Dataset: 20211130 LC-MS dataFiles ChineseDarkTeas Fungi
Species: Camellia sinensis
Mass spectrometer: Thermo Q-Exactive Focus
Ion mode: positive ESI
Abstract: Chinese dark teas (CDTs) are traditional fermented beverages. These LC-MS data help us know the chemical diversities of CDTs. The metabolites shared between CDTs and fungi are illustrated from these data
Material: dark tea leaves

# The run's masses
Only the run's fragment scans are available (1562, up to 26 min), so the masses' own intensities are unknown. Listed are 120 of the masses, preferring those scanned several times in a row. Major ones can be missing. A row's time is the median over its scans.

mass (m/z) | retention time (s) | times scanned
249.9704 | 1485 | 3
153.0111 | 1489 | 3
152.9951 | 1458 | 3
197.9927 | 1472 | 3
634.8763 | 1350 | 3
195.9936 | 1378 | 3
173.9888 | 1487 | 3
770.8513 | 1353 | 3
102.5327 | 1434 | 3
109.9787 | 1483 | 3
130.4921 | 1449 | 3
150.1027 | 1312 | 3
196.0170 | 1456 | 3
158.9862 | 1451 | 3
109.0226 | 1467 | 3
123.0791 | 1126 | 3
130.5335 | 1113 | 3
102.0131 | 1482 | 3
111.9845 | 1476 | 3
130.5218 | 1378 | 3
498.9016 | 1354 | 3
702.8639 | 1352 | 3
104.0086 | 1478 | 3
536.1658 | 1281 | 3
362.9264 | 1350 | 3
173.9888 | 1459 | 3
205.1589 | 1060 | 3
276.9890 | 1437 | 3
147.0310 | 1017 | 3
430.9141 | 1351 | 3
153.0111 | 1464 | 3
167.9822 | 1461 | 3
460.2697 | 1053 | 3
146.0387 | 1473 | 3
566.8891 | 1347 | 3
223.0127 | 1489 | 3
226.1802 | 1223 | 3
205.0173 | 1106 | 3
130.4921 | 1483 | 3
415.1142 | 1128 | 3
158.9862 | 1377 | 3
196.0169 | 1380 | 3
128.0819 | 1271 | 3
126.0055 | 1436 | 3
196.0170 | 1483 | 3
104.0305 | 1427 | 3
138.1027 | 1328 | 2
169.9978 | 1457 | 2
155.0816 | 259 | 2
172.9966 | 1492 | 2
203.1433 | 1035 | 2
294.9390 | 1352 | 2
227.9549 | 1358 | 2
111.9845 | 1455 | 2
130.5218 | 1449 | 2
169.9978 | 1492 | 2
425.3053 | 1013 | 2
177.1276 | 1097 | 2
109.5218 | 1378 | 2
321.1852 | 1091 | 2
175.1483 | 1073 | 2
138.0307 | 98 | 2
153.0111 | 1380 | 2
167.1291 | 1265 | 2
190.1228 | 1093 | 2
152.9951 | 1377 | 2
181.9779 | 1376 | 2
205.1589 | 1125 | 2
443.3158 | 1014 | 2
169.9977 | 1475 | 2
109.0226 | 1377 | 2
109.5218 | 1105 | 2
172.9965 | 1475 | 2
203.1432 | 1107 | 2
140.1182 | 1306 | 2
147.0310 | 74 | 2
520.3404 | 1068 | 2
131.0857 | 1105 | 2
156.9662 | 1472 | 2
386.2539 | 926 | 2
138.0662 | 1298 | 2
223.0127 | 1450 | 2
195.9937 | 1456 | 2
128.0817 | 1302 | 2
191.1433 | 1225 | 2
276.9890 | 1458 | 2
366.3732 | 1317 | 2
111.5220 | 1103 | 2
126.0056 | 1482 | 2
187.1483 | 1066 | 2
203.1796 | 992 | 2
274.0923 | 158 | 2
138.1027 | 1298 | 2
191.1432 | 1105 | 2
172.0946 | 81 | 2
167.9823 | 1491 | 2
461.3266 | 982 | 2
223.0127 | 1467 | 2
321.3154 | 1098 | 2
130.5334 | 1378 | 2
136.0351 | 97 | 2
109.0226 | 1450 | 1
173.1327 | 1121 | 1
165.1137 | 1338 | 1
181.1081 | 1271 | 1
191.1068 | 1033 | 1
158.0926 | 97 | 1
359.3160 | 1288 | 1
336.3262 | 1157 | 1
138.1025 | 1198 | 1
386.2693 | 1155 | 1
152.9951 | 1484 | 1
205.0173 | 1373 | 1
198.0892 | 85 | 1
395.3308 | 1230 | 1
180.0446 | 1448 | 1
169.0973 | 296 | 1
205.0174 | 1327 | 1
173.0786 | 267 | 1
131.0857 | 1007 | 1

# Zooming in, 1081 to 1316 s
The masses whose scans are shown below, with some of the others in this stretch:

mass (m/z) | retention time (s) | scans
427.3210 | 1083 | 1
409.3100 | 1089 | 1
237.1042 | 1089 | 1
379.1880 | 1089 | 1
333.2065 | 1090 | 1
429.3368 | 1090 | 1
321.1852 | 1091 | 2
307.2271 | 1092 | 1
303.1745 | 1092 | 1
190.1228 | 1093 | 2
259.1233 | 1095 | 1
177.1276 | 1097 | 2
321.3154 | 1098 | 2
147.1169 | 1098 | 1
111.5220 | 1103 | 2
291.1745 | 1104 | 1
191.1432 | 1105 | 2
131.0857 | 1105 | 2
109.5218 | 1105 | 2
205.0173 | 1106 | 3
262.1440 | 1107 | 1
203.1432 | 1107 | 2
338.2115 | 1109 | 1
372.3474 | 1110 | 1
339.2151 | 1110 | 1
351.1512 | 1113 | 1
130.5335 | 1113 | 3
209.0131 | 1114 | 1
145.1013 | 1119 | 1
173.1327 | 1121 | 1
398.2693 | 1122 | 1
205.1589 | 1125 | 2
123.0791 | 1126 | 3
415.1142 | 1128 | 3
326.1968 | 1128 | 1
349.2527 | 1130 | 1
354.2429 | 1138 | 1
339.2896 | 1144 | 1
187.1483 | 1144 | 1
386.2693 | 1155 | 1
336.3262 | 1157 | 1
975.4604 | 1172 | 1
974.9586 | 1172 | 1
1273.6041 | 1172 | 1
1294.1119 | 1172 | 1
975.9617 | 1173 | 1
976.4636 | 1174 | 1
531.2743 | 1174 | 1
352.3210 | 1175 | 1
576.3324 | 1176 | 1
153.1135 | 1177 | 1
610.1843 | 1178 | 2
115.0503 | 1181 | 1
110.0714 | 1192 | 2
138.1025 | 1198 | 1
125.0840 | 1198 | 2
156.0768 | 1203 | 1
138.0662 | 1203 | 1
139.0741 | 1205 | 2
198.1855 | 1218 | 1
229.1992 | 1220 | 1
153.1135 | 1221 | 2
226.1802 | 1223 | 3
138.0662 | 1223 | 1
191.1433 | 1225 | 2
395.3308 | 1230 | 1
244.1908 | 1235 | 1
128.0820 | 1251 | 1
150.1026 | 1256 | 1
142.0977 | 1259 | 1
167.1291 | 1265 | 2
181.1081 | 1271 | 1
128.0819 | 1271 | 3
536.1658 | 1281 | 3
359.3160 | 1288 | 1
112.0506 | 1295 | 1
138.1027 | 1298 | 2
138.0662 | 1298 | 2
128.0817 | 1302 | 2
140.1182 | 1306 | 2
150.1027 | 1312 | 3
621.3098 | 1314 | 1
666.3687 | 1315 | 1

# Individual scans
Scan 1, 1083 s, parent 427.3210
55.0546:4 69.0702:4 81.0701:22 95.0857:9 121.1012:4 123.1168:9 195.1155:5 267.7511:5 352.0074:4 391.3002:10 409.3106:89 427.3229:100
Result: Ion formula C28H43O3+; adduct and structure open. Confidence 0.98. Class: Steroids and steroid derivatives.
Fragment ions:
  55.0546 = C4H7+
  69.0702 = C5H9+
  81.0701 = C6H9+
  95.0857 = C7H11+
  121.1012 = C9H13+
  123.1168 = C9H15+
  391.3002 = C28H39O+ loss of 2 H2O
  409.3106 = C28H41O2+ loss of H2O
  427.3229 = C28H43O3+ (precursor)

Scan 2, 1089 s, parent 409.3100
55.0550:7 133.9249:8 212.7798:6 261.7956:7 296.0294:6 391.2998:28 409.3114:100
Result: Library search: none. Formula candidates: C28H41O2+ 0.87. If C28H41O2+: fragment formulas: 391.2998 C28H39O+, 55.0550 C4H7+. Losses from the precursor: H2O to 391.2998.

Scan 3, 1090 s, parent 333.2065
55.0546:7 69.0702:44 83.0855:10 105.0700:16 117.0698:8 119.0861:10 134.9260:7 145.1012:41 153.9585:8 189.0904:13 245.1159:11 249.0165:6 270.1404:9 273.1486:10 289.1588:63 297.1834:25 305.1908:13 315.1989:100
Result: Ion formula probably C20H29O4+.

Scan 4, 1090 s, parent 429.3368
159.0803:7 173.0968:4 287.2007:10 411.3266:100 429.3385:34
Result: Ion formula C28H45O3+; adduct and structure open. Confidence 1.00. Class: Steroids and steroid derivatives.
Fragment ions:
  159.0803 = C11H11O+
  173.0968 = C12H13O+
  287.2007 = C19H27O2+ loss of C9H18O
  411.3266 = C28H43O2+ loss of H2O
  429.3385 = C28H45O3+ (precursor)

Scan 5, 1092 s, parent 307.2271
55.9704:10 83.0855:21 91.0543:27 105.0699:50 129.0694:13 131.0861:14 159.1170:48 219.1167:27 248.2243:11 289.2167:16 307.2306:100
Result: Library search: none. No formula scored well. Losses from the precursor: H2O to 289.2167. Fragments with one fitting formula: 159.1170 C12H15+, 131.0861 C10H11+, 105.0699 C8H9+, 91.0543 C7H7+, 83.0855 C6H11+. Often a marker: 91.0543 (benzyl or tropylium); isomers are possible.

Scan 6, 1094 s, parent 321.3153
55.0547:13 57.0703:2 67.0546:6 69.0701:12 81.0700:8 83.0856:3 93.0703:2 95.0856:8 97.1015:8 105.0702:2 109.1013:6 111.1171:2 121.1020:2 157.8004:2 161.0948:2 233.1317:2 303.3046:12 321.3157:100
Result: Ion formula C22H41O+; adduct and structure open. Confidence 1.00. Class: Fatty Acyls.
Fragment ions:
  55.0547 = C4H7+
  57.0703 = C4H9+
  67.0546 = C5H7+
  69.0701 = C5H9+
  81.0700 = C6H9+
  83.0856 = C6H11+
  93.0703 = C7H9+
  95.0856 = C7H11+
  97.1015 = C7H13+
  105.0702 = C8H9+
  109.1013 = C8H13+
  111.1171 = C8H15+
  121.1020 = C9H13+
  303.3046 = C22H39+ loss of H2O
  321.3157 = C22H41O+ (precursor)

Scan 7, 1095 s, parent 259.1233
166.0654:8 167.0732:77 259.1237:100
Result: C18H15N2+; most likely C18H14N2 as [M+H]+. No structure assigned. Confidence 0.99. Class: Indoles and derivatives.
Fragment ions:
  166.0654 = C12H8N+ loss of C6H7N
  167.0732 = C12H9N+•
  259.1237 = C18H15N2+ (precursor)
Candidates for C18H14N2 [M+H]+, with the chance of each:
  39% N-phenylcarbazol-9-amine, c1ccc(Nn2c3ccccc3c3ccccc32)cc1
  61% other

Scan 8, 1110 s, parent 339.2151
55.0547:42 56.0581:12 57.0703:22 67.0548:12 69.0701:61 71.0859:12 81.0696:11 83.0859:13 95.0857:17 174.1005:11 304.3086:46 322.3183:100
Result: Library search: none. No formula scored well. Fragments with one fitting formula: 95.0857 C7H11+, 83.0859 C6H11+, 81.0696 C6H9+, 71.0859 C5H11+, 69.0701 C5H9+, 67.0548 C5H7+, 57.0703 C4H9+, 55.0547 C4H7+.

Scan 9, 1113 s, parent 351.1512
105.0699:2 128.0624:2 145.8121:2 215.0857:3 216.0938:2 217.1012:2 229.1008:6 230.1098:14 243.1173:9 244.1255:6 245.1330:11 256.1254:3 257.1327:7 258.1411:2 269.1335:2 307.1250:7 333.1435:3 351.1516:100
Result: Formula only (level 4): ion C22H24O2P+; adduct uncertain.

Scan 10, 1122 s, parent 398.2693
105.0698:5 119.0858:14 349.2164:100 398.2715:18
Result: Ion formula C25H36NO3+; adduct and structure open. Confidence 1.00.
Fragment ions:
  105.0698 = C8H9+
  119.0858 = C9H11+
  349.2164 = C24H29O2+
  398.2715 = C25H36NO3+ (precursor)

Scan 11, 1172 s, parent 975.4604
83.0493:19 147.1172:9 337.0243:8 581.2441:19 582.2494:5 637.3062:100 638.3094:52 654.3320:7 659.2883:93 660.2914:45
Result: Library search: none. No formula scored well. Fragments with one fitting formula: 147.1172 C11H15+, 83.0493 C5H7O+.

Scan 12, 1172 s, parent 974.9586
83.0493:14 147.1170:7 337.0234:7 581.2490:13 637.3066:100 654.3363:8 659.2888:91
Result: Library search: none. No formula scored well. Fragments with one fitting formula: 147.1170 C11H15+, 83.0493 C5H7O+.

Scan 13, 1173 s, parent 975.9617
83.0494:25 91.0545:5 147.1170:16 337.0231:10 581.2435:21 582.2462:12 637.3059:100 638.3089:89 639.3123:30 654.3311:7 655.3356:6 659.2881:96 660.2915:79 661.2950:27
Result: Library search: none. No formula scored well. Fragments with one fitting formula: 147.1170 C11H15+, 91.0545 C7H7+, 83.0494 C5H7O+.

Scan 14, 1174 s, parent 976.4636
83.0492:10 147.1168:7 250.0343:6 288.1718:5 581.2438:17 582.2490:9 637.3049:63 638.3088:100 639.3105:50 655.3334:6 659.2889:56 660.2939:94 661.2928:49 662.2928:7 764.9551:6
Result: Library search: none. No formula scored well. Fragments with one fitting formula: 147.1168 C11H15+, 83.0492 C5H7O+.

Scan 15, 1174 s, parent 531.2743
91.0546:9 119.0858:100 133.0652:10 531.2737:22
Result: Ion formula probably C33H39O6+. This ion alone may not settle the call. Confidence 0.84.
Fragment ions:
  91.0546 = C7H7+
  119.0858 = C9H11+
  133.0652 = C9H9O+
  531.2737 = C33H39O6+ (precursor)

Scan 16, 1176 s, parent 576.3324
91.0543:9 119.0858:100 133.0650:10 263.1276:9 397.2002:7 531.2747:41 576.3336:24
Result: Ion formula probably C35H46NO6+. This scan alone may not settle the call. Confidence 0.88.
Fragment ions:
  91.0543 = C7H7+
  119.0858 = C9H11+
  133.0650 = C9H9O+
  263.1276 = C15H19O4+
  531.2747 = C33H39O6+ loss of C2H7N
  576.3336 = C35H46NO6+ (precursor)

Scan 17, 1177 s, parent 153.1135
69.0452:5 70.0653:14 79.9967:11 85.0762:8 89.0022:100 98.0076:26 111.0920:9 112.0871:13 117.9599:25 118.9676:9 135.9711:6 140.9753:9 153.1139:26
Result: Ion formula C7H13N4+; adduct and structure open. This scan alone may not settle the call. Much of the strong signal is not assigned to this ion.

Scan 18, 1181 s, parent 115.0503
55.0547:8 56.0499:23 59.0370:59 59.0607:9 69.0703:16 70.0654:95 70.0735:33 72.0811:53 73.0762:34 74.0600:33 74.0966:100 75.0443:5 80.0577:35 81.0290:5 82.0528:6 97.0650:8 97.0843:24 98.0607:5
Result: Ion formula probably C4H7N2O2+.

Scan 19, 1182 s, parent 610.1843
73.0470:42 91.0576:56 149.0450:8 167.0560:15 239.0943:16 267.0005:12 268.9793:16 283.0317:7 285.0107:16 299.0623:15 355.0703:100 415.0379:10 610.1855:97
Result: Reads as siloxane background ion. Confidence 0.95.

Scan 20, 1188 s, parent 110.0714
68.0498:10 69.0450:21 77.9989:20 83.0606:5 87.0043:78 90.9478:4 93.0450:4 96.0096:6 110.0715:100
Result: C5H8N3+; most likely C5H7N3 as [M+H]+. No structure assigned.

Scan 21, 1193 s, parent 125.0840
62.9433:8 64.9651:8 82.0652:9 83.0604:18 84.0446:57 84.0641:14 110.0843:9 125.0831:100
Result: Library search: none. No formula scored well. Fragments with one fitting formula: 84.0446 C4H6NO+, 83.0604 C4H7N2+, 82.0652 C5H8N+. Often a marker: 84.0446 (glutamate or glutamine fragment); isomers are possible.

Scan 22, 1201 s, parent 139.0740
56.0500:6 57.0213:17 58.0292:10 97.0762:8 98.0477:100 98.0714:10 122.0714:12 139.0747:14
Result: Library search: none. No formula scored well. Fragments with one fitting formula: 122.0714 C6H8N3+, 98.0714 C4H8N3+, 97.0762 C5H9N2+.

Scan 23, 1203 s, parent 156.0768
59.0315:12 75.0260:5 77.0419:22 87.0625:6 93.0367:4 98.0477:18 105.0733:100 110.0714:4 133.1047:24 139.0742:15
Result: Ion formula probably C6H10N3O2+. This scan alone may not settle the call. Much of the strong signal is not assigned to this ion.

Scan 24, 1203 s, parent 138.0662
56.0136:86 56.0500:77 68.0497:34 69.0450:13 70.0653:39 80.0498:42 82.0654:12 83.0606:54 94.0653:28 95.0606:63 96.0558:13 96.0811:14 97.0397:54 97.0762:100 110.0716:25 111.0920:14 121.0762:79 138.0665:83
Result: Ion formula C6H8N3O+; adduct and structure open. Confidence 1.00.
Fragment ions:
  56.0136 = C2H2NO+ loss of C4H6N2
  56.0500 = C3H6N+ loss of C3H2N2O
  68.0497 = C4H6N+ loss of C2H2N2O
  69.0450 = C3H5N2+ loss of C3H3NO
  70.0653 = C4H8N+ loss of C2N2O
  80.0498 = C5H6N+ loss of CH2N2O
  82.0654 = C5H8N+ loss of CN2O
  83.0606 = C4H7N2+ loss of C2HNO
  95.0606 = C5H7N2+ loss of HNCO
  96.0558 = C4H6N3+ loss of C2H2O
  97.0397 = C4H5N2O+ loss of C2H3N
  110.0716 = C5H8N3+ loss of CO
  138.0665 = C6H8N3O+ (precursor)

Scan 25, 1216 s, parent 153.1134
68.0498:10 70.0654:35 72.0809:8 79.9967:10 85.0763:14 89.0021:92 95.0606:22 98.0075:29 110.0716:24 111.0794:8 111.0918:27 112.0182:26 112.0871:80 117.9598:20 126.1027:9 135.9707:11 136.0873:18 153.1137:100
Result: Ion formula C7H13N4+; adduct and structure open. Confidence 0.97.
Fragment ions:
  68.0498 = C4H6N+ loss of C3H7N3
  70.0654 = C4H8N+ loss of C3H5N3
  72.0809 = C4H10N+ loss of C3H3N3
  85.0763 = C4H9N2+ loss of C3H4N2
  95.0606 = C5H7N2+ loss of C2H6N2
  110.0716 = C5H8N3+ loss of C2H5N
  111.0918 = C6H11N2+ loss of CH2N2
  112.0871 = C5H10N3+ loss of C2H3N
  126.1027 = C6H12N3+ loss of HCN
  136.0873 = C7H10N3+ loss of NH3
  153.1137 = C7H13N4+ (precursor)

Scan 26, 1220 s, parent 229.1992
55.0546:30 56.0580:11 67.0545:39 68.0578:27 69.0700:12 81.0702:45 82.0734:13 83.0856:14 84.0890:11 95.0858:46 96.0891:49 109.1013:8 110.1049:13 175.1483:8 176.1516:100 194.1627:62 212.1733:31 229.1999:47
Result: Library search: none. No formula scored well. Losses from the precursor: NH3 to 212.1733, H2O + NH3 to 194.1627. Fragments with one fitting formula: 83.0856 C6H11+, 69.0700 C5H9+, 55.0546 C4H7+.

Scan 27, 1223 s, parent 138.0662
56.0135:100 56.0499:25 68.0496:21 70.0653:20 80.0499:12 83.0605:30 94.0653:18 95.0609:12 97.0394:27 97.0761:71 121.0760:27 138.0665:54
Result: Ion formula probably C6H8N3O+. Confidence 0.81.
Fragment ions:
  56.0135 = C2H2NO+ loss of C4H6N2
  56.0499 = C3H6N+ loss of C3H2N2O
  68.0496 = C4H6N+ loss of C2H2N2O
  70.0653 = C4H8N+ loss of C2N2O
  80.0499 = C5H6N+ loss of CH2N2O
  83.0605 = C4H7N2+ loss of C2HNO
  95.0609 = C5H7N2+ loss of HNCO
  97.0394 = C4H5N2O+ loss of C2H3N
  138.0665 = C6H8N3O+ (precursor)

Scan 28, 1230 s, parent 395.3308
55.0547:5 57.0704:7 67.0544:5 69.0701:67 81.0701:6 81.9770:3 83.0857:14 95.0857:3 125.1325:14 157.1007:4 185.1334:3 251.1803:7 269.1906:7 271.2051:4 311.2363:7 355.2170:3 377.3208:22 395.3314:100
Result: Ion formula C28H43O+; adduct and structure open. Confidence 1.00. Class: Steroids and steroid derivatives.
Fragment ions:
  55.0547 = C4H7+
  57.0704 = C4H9+
  67.0544 = C5H7+
  69.0701 = C5H9+
  81.0701 = C6H9+
  83.0857 = C6H11+
  95.0857 = C7H11+
  125.1325 = C9H17+
  157.1007 = C12H13+
  185.1334 = C14H17+
  251.1803 = C19H23+ loss of C9H20O
  269.1906 = C19H25O+ loss of C9H18
  377.3208 = C28H41+ loss of H2O
  395.3314 = C28H43O+ (precursor)

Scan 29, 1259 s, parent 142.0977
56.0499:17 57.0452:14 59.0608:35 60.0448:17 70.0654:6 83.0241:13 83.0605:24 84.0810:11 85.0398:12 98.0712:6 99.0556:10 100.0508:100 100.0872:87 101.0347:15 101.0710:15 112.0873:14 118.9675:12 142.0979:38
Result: Ion formula C6H12N3O+; adduct and structure open. Confidence 0.96.
Fragment ions:
  56.0499 = C3H6N+ loss of C3H6N2O
  57.0452 = C2H5N2+ loss of C4H7NO
  59.0608 = C2H7N2+ loss of C4H5NO
  60.0448 = C2H6NO+ loss of C4H6N2
  70.0654 = C4H8N+ loss of C2H4N2O
  83.0241 = C3H3N2O+ loss of C3H9N
  83.0605 = C4H7N2+ loss of C2H5NO
  84.0810 = C5H10N+ loss of CH2N2O
  85.0398 = C3H5N2O+ loss of C3H7N
  98.0712 = C4H8N3+ loss of C2H4O
  99.0556 = C4H7N2O+ loss of C2H5N
  100.0508 = C3H6N3O+ loss of C3H6
  100.0872 = C4H10N3+ loss of C2H2O
  101.0710 = C4H9N2O+ loss of C2H3N
  112.0873 = C5H10N3+ loss of CH2O
  142.0979 = C6H12N3O+ (precursor)

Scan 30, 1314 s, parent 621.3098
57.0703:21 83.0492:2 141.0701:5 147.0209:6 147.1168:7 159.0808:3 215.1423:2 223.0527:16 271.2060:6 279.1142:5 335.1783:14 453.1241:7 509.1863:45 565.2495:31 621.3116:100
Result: C33H51O7P2+; most likely C33H50O7P2 as [M+H]+. No structure assigned. Confidence 0.95.
Fragment ions:
  57.0703 = C4H9+
  83.0492 = C5H7O+
  141.0701 = C11H9+
  147.0209 = C5H8O3P+
  147.1168 = C11H15+
  159.0808 = C11H11O+
  223.0527 = C11H12O3P+
  271.2060 = C19H27O+
  279.1142 = C15H20O3P+
  335.1783 = C19H28O3P+
  453.1241 = C21H27O7P2+ loss of C12H24
  509.1863 = C25H35O7P2+ loss of C8H16
  565.2495 = C29H43O7P2+ loss of C4H8
  621.3116 = C33H51O7P2+ (precursor)

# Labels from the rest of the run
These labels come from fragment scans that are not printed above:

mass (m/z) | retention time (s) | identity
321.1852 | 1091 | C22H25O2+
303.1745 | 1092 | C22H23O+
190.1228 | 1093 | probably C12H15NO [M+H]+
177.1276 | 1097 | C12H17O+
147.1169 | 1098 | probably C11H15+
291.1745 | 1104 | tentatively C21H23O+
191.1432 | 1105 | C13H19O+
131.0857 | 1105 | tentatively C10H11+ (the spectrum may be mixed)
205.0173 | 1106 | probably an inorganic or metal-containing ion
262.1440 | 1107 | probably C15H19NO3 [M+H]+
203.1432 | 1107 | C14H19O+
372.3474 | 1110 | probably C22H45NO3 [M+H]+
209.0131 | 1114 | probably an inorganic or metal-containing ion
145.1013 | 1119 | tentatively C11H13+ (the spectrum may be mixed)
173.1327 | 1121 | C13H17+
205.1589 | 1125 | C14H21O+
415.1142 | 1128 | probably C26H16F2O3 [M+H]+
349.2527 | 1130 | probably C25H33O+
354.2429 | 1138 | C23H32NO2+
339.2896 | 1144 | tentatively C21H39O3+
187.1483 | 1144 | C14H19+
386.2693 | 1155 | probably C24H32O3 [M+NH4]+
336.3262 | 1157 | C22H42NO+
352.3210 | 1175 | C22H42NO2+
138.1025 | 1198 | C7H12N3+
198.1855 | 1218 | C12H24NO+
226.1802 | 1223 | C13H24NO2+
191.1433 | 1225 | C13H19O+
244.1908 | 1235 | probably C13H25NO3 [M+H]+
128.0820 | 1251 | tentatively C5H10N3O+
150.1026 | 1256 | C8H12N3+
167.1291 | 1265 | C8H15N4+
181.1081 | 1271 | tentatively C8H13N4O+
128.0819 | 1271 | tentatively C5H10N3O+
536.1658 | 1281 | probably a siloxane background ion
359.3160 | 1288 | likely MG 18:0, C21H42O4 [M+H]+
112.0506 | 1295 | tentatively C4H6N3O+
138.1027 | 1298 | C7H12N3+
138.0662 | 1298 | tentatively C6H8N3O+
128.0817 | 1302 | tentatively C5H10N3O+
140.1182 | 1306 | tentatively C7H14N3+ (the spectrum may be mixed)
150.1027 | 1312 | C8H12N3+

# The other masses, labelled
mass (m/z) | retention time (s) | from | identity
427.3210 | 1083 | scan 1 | C28H43O3+
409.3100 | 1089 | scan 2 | unlabelled
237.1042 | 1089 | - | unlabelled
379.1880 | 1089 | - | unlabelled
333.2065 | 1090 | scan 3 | tentatively C20H29O4+
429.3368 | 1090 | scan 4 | C28H45O3+
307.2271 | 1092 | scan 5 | unlabelled
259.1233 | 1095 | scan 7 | probably C18H14N2 [M+H]+
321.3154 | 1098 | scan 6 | C22H41O+
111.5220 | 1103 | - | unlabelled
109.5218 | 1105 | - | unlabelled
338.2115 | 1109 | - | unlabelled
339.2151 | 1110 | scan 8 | unlabelled
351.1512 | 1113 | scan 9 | C22H24O2P+
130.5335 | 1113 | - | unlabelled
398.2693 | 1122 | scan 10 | C25H36NO3+
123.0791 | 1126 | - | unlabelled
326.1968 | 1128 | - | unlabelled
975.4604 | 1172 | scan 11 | unlabelled
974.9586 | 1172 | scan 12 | unlabelled
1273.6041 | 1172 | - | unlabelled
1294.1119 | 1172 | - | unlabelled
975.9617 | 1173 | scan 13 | unlabelled
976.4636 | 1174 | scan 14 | unlabelled
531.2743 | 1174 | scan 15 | tentatively C33H39O6+
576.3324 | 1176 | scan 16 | tentatively C35H46NO6+
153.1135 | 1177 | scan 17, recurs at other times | probably C7H13N4+ (the spectrum may be mixed) (perhaps background, or a peak's tail)
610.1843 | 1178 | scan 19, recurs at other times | probably a siloxane background ion (perhaps background, or a peak's tail)
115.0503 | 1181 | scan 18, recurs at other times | tentatively C4H7N2O2+ (perhaps background, or a peak's tail)
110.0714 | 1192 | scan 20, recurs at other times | probably C5H7N3 [M+H]+ (perhaps background, or a peak's tail)
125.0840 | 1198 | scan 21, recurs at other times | unlabelled (perhaps background, or a peak's tail)
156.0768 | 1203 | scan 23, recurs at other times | tentatively C6H10N3O2+ (the spectrum may be mixed) (perhaps background, or a peak's tail)
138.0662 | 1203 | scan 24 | C6H8N3O+
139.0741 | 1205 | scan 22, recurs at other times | unlabelled (perhaps background, or a peak's tail)
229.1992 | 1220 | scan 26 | unlabelled
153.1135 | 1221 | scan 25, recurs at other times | C7H13N4+ (perhaps background, or a peak's tail)
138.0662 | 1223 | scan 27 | tentatively C6H8N3O+
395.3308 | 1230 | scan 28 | C28H43O+
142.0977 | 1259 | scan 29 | C6H12N3O+
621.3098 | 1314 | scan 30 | probably C33H50O7P2 [M+H]+
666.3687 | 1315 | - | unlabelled